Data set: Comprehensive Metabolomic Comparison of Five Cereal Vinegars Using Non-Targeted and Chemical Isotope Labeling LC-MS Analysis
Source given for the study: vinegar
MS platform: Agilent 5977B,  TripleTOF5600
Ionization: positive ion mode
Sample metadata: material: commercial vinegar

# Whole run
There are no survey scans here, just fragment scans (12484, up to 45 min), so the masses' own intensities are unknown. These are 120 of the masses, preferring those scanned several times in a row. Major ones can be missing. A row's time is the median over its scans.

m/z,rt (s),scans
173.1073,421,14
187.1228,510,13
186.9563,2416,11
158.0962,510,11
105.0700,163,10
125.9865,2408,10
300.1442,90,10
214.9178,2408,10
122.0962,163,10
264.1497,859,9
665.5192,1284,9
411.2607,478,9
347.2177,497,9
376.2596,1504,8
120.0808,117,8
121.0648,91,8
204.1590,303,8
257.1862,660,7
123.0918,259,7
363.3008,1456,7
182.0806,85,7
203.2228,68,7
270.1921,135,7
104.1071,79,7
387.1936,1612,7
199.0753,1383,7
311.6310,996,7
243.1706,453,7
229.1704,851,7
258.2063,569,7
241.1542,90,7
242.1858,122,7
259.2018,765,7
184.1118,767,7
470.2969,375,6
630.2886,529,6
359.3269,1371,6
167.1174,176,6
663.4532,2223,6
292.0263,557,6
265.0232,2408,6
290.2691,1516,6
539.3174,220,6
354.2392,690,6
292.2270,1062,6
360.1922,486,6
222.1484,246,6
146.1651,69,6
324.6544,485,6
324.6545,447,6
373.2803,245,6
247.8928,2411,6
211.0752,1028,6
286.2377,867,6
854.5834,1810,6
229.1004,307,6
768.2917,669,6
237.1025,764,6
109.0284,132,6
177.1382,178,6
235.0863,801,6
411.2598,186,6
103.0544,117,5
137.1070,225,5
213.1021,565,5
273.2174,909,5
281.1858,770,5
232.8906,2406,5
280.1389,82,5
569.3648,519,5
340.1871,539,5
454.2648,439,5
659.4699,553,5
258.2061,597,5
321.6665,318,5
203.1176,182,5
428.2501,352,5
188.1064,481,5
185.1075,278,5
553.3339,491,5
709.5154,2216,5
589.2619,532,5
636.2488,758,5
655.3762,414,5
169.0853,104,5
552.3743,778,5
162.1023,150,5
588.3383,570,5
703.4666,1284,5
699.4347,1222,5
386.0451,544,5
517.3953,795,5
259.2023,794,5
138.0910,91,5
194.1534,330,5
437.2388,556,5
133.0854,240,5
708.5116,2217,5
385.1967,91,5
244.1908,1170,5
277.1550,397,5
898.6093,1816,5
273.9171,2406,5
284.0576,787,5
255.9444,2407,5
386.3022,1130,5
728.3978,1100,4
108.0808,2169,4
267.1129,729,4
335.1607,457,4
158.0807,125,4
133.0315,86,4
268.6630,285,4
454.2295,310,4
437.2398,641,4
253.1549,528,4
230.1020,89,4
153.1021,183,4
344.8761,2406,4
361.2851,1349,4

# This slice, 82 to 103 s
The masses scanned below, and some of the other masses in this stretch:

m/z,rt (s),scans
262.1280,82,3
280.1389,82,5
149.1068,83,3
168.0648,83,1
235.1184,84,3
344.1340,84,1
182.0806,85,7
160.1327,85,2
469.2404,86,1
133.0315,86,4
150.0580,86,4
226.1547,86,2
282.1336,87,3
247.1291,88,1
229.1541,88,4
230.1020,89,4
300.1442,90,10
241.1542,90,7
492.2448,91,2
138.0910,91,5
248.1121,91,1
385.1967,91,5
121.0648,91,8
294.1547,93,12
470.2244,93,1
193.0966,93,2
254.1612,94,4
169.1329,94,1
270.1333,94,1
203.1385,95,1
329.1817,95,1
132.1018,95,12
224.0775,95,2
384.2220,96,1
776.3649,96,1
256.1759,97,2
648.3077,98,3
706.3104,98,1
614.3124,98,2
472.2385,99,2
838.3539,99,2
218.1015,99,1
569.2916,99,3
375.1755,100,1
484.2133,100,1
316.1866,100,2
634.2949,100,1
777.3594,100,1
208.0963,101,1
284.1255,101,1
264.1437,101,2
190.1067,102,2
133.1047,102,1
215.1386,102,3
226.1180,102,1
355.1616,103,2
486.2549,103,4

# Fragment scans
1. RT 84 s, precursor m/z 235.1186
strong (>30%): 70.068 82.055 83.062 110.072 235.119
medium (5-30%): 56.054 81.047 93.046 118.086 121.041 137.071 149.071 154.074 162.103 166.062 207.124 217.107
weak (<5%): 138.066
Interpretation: Cyclo(his-pro), C11H14N4O2, [M+H]+, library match (level 2). SMILES O=C1NC(Cc2cnc[nH]2)C(=O)N2CCCC12.
Peak assignments:
  235.119 = C11H15N4O2+ precursor
  217.107 = C11H13N4O+ (H2O lost)
  207.124 = C10H15N4O+ (CO lost)
  166.062 = C7H8N3O2+ (C4H7N lost)
  162.103 = C9H12N3+ (C2H3NO2 lost)
  149.071 = C8H9N2O+ (C3H6N2O lost)
  138.066 = C6H8N3O+ (C5H7NO lost)
  137.071 = C7H9N2O+ (C4H6N2O lost)
  121.041 = C6H5N2O+

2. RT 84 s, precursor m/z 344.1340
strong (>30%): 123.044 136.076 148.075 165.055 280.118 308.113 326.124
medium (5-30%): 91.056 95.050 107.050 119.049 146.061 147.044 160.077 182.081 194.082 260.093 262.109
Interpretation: Ion C15H22NO8+, likely [M+H]+ of C15H21NO8; structure open. Confidence 0.98. Likely class: Carboxylic acids and derivatives.
Chance of each structure for C15H21NO8 [M+H]+:
  N-(1-deoxy-fructopyranos-1-yl)-tyrosine betaine, O=C(O)C(Cc1ccc(O)cc1)NCC1(O)OCC(O)C(O)C1O (18%)
  N-Fructosyl tyrosine, O=C(O)C(Cc1ccc(O)cc1)NCC1(O)OC(CO)C(O)C1O (17%)
  O=C(O)C(Cc1ccc(O)cc1)NCC(=O)C(O)C(O)C(O)CO (3%)
  other (62%)
Peak assignments:
  326.124 = C15H20NO7+ (H2O lost)
  308.113 = C15H18NO6+ (2 H2O lost)
  280.118 = C14H18NO5+ (CH2O2 + H2O lost)
  262.109 = C14H16NO4+
  260.093 = C14H14NO4+
  194.082 = C10H12NO3+
  182.081 = C9H12NO3+
  165.055 = C9H9O3+
  160.077 = C10H10NO+
  148.075 = C9H10NO+
  147.044 = C9H7O2+
  146.061 = C9H8NO+
  136.076 = C8H10NO+
  123.044 = C7H7O2+
  119.049 = C8H7O+
  107.050 = C7H7O+
  95.050 = C6H7O+

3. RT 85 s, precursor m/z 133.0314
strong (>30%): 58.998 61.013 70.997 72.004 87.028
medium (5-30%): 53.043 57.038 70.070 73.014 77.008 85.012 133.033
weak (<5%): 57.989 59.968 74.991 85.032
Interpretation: Tentative composition C5H9O2S+. Another ion of the same compound would help confirm this. Some main peaks are unassigned, so the spectrum may be mixed.

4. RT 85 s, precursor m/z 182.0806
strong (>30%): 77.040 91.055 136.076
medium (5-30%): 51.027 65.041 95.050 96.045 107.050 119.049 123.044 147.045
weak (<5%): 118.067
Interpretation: Level 2: Tyrosine | C9H11NO3 | [M+H]+ | NC(Cc1ccc(O)cc1)C(=O)O.
Peak assignments:
  147.045 = C9H7O2+ (H2O + NH3 lost)
  136.076 = C8H10NO+ tyrosine immonium
  123.044 = C7H7O2+ (C2H5NO lost)
  119.049 = C8H7O+ (CH5NO2 lost)
  107.050 = C7H7O+ hydroxybenzyl
  95.050 = C6H7O+ from *c1ccc(O)cc1
  91.055 = C7H7+ benzyl/tropylium

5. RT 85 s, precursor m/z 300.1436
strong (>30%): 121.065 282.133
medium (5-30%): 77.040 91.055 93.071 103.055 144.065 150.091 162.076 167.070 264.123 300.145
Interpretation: Ion C14H22NO6+, likely [M+H]+ of C14H21NO6; structure open. Confidence 0.94.
Chance of each structure for C14H21NO6 [M+H]+:
  Oc1ccc(CCNCC2(O)OCC(O)C(O)C2O)cc1 (in silico) (6%)
  OCC1OC(O)(CNCCc2ccc(O)cc2)C(O)C1O (in silico) (5%)
  other (89%)
Peak assignments:
  300.145 = C14H22NO6+ precursor
  282.133 = C14H20NO5+ (H2O lost)
  264.123 = C14H18NO4+ (2 H2O lost)
  167.070 = C9H11O3+
  162.076 = C6H12NO4+
  150.091 = C9H12NO+
  144.065 = C6H10NO3+
  121.065 = C8H9O+
  103.055 = C8H7+
  93.071 = C7H9+
  91.055 = C7H7+

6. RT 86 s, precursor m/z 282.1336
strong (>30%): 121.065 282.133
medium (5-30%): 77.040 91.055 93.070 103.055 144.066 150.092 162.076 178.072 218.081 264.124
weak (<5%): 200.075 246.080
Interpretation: Comes out with scan 5, and the two masses fit one molecule, C14H21NO6, as [M+H]+ there and [M+H-H2O]+ here. The ion is then C14H20NO5+.
Peak assignments:
  282.133 = C14H20NO5+ precursor
  264.124 = C14H18NO4+ (H2O lost)
  218.081 = C12H12NO3+
  178.072 = C6H12NO5+
  162.076 = C6H12NO4+
  150.092 = C9H12NO+
  144.066 = C6H10NO3+
  121.065 = C8H9O+
  103.055 = C8H7+
  93.070 = C7H9+
  91.055 = C7H7+

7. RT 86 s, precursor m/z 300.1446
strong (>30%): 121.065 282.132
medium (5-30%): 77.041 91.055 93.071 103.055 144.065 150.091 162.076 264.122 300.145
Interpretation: Ion C14H22NO6+, likely [M+H]+ of C14H21NO6; structure open. Confidence 0.94.
Peak assignments:
  300.145 = C14H22NO6+ precursor
  282.132 = C14H20NO5+ (H2O lost)
  264.122 = C14H18NO4+ (2 H2O lost)
  162.076 = C6H12NO4+
  150.091 = C9H12NO+
  144.065 = C6H10NO3+
  121.065 = C8H9O+
  103.055 = C8H7+
  91.055 = C7H7+

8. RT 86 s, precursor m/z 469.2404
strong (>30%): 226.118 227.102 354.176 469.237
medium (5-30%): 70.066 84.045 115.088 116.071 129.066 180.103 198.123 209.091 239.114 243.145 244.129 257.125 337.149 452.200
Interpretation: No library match. No confident formula. Small ions: 116.071 C5H10NO2+, 115.088 C5H11N2O+, 84.045 C4H6NO+.

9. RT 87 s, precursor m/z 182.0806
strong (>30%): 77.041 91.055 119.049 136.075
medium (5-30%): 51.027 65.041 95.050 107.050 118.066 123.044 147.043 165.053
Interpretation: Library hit: Tyrosine; C9H11NO3; [M+H]+; NC(Cc1ccc(O)cc1)C(=O)O.
Peak assignments:
  165.053 = C9H9O3+ (NH3 lost)
  147.043 = C9H7O2+ (H2O + NH3 lost)
  136.075 = C8H10NO+ tyrosine immonium
  123.044 = C7H7O2+ (C2H5NO lost)
  119.049 = C8H7O+ (CH5NO2 lost)
  118.066 = C8H8N+ (CH2O2 + H2O lost)
  107.050 = C7H7O+ hydroxybenzyl
  95.050 = C6H7O+ from *c1ccc(O)cc1
  91.055 = C7H7+ benzyl/tropylium

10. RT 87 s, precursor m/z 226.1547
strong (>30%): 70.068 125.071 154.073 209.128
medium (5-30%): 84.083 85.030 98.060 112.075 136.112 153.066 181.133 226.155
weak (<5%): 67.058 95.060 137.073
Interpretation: Ion C11H20N3O2+, likely [M+H]+ of C11H19N3O2; structure open. Confidence 0.81.
Peak assignments:
  226.155 = C11H20N3O2+ precursor
  209.128 = C11H17N2O2+ (NH3 lost)
  181.133 = C10H17N2O+ (CH3NO lost)
  154.073 = C7H10N2O2+•
  153.066 = C7H9N2O2+ (C4H11N lost)
  136.112 = C9H14N+ (C2H6N2O2 lost)
  125.071 = C6H9N2O+
  112.075 = C6H10NO+
  98.060 = C5H8NO+
  95.060 = C5H7N2+

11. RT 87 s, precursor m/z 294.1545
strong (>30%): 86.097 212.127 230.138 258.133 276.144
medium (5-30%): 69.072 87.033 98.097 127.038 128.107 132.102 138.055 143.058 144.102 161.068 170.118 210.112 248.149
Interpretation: Ion C12H24NO7+, likely [M+H]+ of C12H23NO7; structure open. Confidence 0.99.
Peak assignments:
  276.144 = C12H22NO6+ (H2O lost)
  258.133 = C12H20NO5+ (2 H2O lost)
  248.149 = C11H22NO5+ (CH2O2 lost)
  230.138 = C11H20NO4+ (CH2O2 + H2O lost)
  212.127 = C11H18NO3+
  210.112 = C11H16NO3+
  170.118 = C9H16NO2+
  144.102 = C7H14NO2+
  138.055 = C7H8NO2+
  132.102 = C6H14NO2+
  128.107 = C7H14NO+
  127.038 = C6H7O3+
  98.097 = C6H12N+
  86.097 = C5H12N+

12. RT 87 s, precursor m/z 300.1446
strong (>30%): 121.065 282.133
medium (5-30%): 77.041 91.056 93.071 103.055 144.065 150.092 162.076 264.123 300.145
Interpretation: Ion C14H22NO6+, likely [M+H]+ of C14H21NO6; structure open. Confidence 0.94.
Chance of each structure for C14H21NO6 [M+H]+:
  Oc1ccc(CCNCC2(O)OCC(O)C(O)C2O)cc1 (in silico) (6%)
  OCC1OC(O)(CNCCc2ccc(O)cc2)C(O)C1O (in silico) (5%)
  other (89%)
Peak assignments:
  300.145 = C14H22NO6+ precursor
  282.133 = C14H20NO5+ (H2O lost)
  264.123 = C14H18NO4+ (2 H2O lost)
  162.076 = C6H12NO4+
  150.092 = C9H12NO+
  144.065 = C6H10NO3+
  121.065 = C8H9O+
  103.055 = C8H7+

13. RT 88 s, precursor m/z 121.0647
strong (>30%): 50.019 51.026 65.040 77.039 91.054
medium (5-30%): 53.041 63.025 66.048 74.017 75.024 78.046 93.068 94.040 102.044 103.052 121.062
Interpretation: Composition C8H9O+; not identified further. Another ion of the same compound would help confirm this.

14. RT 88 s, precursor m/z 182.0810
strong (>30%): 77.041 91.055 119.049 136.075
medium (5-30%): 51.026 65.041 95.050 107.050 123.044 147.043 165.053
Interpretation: [M+H]+, C9H11NO3, NC(Cc1ccc(O)cc1)C(=O)O, Tyrosine [level 2].
Peak assignments:
  147.043 = C9H7O2+ (H2O + NH3 lost)
  136.075 = C8H10NO+ tyrosine immonium
  123.044 = C7H7O2+ (C2H5NO lost)
  119.049 = C8H7O+ (CH5NO2 lost)
  95.050 = C6H7O+ from *c1ccc(O)cc1
  91.055 = C7H7+ benzyl/tropylium

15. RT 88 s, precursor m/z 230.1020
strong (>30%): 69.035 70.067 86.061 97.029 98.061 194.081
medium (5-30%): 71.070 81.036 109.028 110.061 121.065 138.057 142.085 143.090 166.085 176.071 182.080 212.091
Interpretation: Composition C10H16NO5+; not identified further. Confidence 1.00.
Peak assignments:
  212.091 = C10H14NO4+ (H2O lost)
  194.081 = C10H12NO3+ (2 H2O lost)
  182.080 = C9H12NO3+ (CH4O2 lost)
  176.071 = C10H10NO2+ (3 H2O lost)
  121.065 = C8H9O+
  110.061 = C6H8NO+
  109.028 = C6H5O2+
  98.061 = C5H8NO+
  97.029 = C5H5O2+
  86.061 = C4H8NO+

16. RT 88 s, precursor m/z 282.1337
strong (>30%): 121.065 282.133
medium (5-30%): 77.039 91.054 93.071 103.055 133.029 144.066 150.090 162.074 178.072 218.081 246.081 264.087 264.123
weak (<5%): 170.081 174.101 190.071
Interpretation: Elutes with scan 5, and the two masses fit one molecule, C14H21NO6, as [M+H]+ there and [M+H-H2O]+ here. So this ion is probably C14H20NO5+.
Peak assignments:
  282.133 = C14H20NO5+ precursor
  264.123 = C14H18NO4+ (H2O lost)
  218.081 = C12H12NO3+
  190.071 = C7H12NO5+ (C7H8 lost)
  178.072 = C6H12NO5+
  170.081 = C8H12NO3+
  144.066 = C6H10NO3+
  133.029 = C8H5O2+
  121.065 = C8H9O+
  103.055 = C8H7+
  93.071 = C7H9+
  91.054 = C7H7+
  77.039 = C6H5+

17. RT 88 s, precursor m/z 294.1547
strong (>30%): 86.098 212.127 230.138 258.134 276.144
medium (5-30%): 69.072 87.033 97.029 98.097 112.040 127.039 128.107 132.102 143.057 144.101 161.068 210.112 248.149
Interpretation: Ion C12H24NO7+, likely [M+H]+ of C12H23NO7; structure open. Confidence 0.99.
Peak assignments:
  276.144 = C12H22NO6+ (H2O lost)
  258.134 = C12H20NO5+ (2 H2O lost)
  248.149 = C11H22NO5+ (CH2O2 lost)
  230.138 = C11H20NO4+ (CH2O2 + H2O lost)
  212.127 = C11H18NO3+
  210.112 = C11H16NO3+
  144.101 = C7H14NO2+
  132.102 = C6H14NO2+
  128.107 = C7H14NO+
  127.039 = C6H7O3+
  112.040 = C5H6NO2+
  98.097 = C6H12N+
  97.029 = C5H5O2+

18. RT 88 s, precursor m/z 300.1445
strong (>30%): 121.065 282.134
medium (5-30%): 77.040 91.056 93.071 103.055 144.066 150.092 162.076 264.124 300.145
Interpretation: Ion C14H22NO6+, likely [M+H]+ of C14H21NO6; structure open. Confidence 0.95.
Chance of each structure for C14H21NO6 [M+H]+:
  Oc1ccc(CCNCC2(O)OCC(O)C(O)C2O)cc1 (in silico) (6%)
  OCC1OC(O)(CNCCc2ccc(O)cc2)C(O)C1O (in silico) (5%)
  other (89%)
Peak assignments:
  300.145 = C14H22NO6+ precursor
  282.134 = C14H20NO5+ (H2O lost)
  264.124 = C14H18NO4+ (2 H2O lost)
  162.076 = C6H12NO4+
  150.092 = C9H12NO+
  144.066 = C6H10NO3+
  121.065 = C8H9O+
  103.055 = C8H7+

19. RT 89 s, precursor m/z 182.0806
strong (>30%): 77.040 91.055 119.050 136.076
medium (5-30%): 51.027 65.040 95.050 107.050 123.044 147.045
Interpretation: Neutral formula C9H11NO3 ([M+H]+); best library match Tyrosine, SMILES NC(Cc1ccc(O)cc1)C(=O)O.
Peak assignments:
  147.045 = C9H7O2+ (H2O + NH3 lost)
  136.076 = C8H10NO+ tyrosine immonium
  123.044 = C7H7O2+ (C2H5NO lost)
  119.050 = C8H7O+ (CH5NO2 lost)
  107.050 = C7H7O+ hydroxybenzyl
  95.050 = C6H7O+ from *c1ccc(O)cc1
  91.055 = C7H7+ benzyl/tropylium

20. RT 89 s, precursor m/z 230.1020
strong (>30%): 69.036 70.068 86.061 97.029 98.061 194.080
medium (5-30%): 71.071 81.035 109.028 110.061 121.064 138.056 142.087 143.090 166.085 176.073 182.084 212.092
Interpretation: Composition C10H16NO5+; not identified further. Confidence 0.99.
Chance of each structure for C10H17NO6 [M+H-H2O]+:
  1-[(2,3,4,5-tetrahydroxyoxan-2-yl)methyl]pyrrolidin-2-one, O=C1CCCN1CC1(O)OCC(O)C(O)C1O (21%)
  other (79%)
Peak assignments:
  212.092 = C10H14NO4+ (H2O lost)
  194.080 = C10H12NO3+ (2 H2O lost)
  142.087 = C7H12NO2+ (C3H4O3 lost)
  138.056 = C7H8NO2+ (C3H8O3 lost)
  121.064 = C8H9O+
  110.061 = C6H8NO+
  109.028 = C6H5O2+
  98.061 = C5H8NO+
  97.029 = C5H5O2+
  86.061 = C4H8NO+

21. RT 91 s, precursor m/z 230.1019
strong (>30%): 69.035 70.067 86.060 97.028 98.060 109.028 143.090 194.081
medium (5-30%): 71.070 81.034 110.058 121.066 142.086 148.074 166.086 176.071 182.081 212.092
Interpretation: Tentative composition C10H16NO5+. Confidence 0.74.
Peak assignments:
  212.092 = C10H14NO4+ (H2O lost)
  194.081 = C10H12NO3+ (2 H2O lost)
  182.081 = C9H12NO3+ (CH4O2 lost)
  176.071 = C10H10NO2+ (3 H2O lost)
  166.086 = C9H12NO2+ (CH2O2 + H2O lost)
  142.086 = C7H12NO2+ (C3H4O3 lost)
  121.066 = C8H9O+
  109.028 = C6H5O2+
  98.060 = C5H8NO+
  97.028 = C5H5O2+
  86.060 = C4H8NO+
  81.034 = C5H5O+

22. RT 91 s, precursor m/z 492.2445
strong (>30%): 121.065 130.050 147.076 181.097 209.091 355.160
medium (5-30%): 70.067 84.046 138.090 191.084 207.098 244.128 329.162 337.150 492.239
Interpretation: Ion C23H34N5O7+, likely [M+H]+ of C23H33N5O7; structure open. Confidence 0.84.
Chance of each structure for C23H33N5O7 [M+H]+:
  NC(=O)CCC(NC(=O)C1CCCN1C(=O)C(N)CCC(=O)NCCc1ccc(O)cc1)C(=O)O (in silico) (12%)
  other (88%)
Peak assignments:
  355.160 = C15H23N4O6+
  337.150 = C15H21N4O5+
  244.128 = C10H18N3O4+
  207.098 = C7H15N2O5+
  181.097 = C9H13N2O2+
  147.076 = C5H11N2O3+
  130.050 = C5H8NO3+
  121.065 = C8H9O+

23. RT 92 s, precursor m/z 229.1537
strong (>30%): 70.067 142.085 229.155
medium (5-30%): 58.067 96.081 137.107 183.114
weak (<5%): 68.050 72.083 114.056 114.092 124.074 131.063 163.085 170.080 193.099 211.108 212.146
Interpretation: Composition C11H21N2O3+; not identified further. A better scan would help confirm this. Confidence 0.97.
Peak assignments:
  229.155 = C11H21N2O3+ precursor
  142.085 = C7H12NO2+ (C4H9NO lost)
  137.107 = C8H13N2+ (C3H8O3 lost)
  114.092 = C6H12NO+
  114.056 = C5H8NO2+
  96.081 = C6H10N+
  68.050 = C4H6N+

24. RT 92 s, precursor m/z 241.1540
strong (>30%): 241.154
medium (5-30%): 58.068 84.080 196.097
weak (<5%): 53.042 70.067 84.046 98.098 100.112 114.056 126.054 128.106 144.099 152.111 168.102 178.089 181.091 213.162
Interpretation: Tentative composition C12H21N2O3+. This spectrum alone may not be enough to confirm it.

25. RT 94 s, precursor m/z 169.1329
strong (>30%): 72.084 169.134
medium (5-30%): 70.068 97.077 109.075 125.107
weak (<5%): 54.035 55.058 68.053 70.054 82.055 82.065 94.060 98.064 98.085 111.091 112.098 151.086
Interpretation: Tentative composition C9H17N2O+. Another ion of the same compound would help confirm this.

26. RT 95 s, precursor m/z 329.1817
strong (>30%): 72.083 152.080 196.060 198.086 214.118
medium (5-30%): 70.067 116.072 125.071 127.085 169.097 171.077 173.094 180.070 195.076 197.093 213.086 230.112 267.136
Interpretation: [M+H]+ of C14H24N4O5; a weak lead is Val-Asn-Pro, CC(C)C(N)C(=O)NC(CC(N)=O)C(=O)N1CCCC1C(=O)O or something close to it. Confidence 0.51.
Chance of each structure for C14H24N4O5 [M+H]+:
  Val-Asn-Pro, CC(C)C(N)C(=O)NC(CC(N)=O)C(=O)N1CCCC1C(=O)O (29%)
  other (71%)
Peak assignments:
  230.112 = C9H16N3O4+ (C5H9NO lost)
  214.118 = C9H16N3O3+
  213.086 = C9H13N2O4+
  198.086 = C8H12N3O3+
  197.093 = C9H13N2O3+
  196.060 = C9H10NO4+
  195.076 = C9H11N2O3+
  173.094 = C10H11N3+•
  171.077 = C7H11N2O3+
  169.097 = C8H13N2O2+
  127.085 = C6H11N2O+
  125.071 = C6H9N2O+

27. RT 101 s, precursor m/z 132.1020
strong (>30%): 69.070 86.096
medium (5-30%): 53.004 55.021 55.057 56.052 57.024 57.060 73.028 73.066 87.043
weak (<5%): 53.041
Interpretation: Tentative composition C6H14NO2+. This spectrum alone may not be enough to confirm it. Confidence 0.66.
Chance of each structure for C6H13NO2 [M+H]+:
  Isoleucine, CCC(C)C(N)C(=O)O (47%)
  other (53%)
Peak assignments:
  87.043 = C4H7O2+ (C2H7N lost)
  86.096 = C5H12N+ (CH2O2 lost)
  73.066 = C4H9O+ (C2H5NO lost)
  73.028 = C3H5O2+ (C3H9N lost)
  69.070 = C5H9+ (CH5NO2 lost)

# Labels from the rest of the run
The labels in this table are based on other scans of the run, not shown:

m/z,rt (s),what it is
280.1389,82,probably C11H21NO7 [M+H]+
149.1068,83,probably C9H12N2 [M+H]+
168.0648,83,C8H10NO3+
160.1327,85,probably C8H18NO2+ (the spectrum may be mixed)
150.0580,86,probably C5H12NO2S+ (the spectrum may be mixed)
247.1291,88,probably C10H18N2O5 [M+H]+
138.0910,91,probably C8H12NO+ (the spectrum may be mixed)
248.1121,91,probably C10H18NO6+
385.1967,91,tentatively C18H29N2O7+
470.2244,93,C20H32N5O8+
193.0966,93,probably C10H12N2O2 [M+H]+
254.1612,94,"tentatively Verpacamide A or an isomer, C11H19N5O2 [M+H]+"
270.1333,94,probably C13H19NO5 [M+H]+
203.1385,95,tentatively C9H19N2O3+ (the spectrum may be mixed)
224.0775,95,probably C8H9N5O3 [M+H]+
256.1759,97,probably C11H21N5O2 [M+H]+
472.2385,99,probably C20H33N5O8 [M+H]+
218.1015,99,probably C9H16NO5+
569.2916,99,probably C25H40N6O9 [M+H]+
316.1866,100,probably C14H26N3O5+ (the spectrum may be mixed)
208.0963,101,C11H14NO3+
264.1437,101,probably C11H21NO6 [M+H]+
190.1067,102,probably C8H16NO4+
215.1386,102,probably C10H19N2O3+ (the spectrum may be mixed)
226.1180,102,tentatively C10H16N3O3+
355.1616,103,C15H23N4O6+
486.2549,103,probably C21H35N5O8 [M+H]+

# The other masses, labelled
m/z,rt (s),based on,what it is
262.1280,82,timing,probably [M+H-H2O]+ of the molecule that gives 280.1389 (C11H21NO7)
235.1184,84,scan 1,"putatively Cyclo(his-pro), C11H14N4O2 [M+H]+"
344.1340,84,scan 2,probably C15H21NO8 [M+H]+
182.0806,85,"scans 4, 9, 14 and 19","putatively Tyrosine, C9H11NO3 [M+H]+"
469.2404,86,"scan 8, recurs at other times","not assigned (perhaps background, or a peak's tail)"
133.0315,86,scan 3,tentatively C5H9O2S+ (the spectrum may be mixed)
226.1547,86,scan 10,probably C11H19N3O2 [M+H]+
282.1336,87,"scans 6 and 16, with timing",probably [M+H-H2O]+ of the molecule that gives 300.1442 (C14H21NO6)
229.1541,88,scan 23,probably C11H21N2O3+
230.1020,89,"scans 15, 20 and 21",C10H16NO5+
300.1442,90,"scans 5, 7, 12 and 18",probably C14H21NO6 [M+H]+
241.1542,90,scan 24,tentatively C12H21N2O3+
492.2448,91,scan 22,probably C23H33N5O7 [M+H]+
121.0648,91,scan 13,probably C8H9O+
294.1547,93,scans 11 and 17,probably C12H23NO7 [M+H]+
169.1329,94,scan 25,tentatively C9H17N2O+
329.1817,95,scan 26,"tentatively Val-Asn-Pro or an isomer, C14H24N4O5 [M+H]+"
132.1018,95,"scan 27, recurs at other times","tentatively C6H14NO2+ (perhaps background, or a peak's tail)"
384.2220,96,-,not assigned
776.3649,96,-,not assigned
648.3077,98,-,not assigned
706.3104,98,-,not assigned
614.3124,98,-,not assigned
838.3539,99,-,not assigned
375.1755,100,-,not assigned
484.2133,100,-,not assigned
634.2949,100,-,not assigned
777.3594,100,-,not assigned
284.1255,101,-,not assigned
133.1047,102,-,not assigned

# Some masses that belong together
- At 82 s, 2 masses probably come from one molecule, C11H21NO7: 280.1389 [M+H]+ and 262.1280 [M+H-H2O]+.
- At 90 s, 2 masses probably come from one molecule, C14H21NO6: 300.1442 [M+H]+ and 282.1336 [M+H-H2O]+.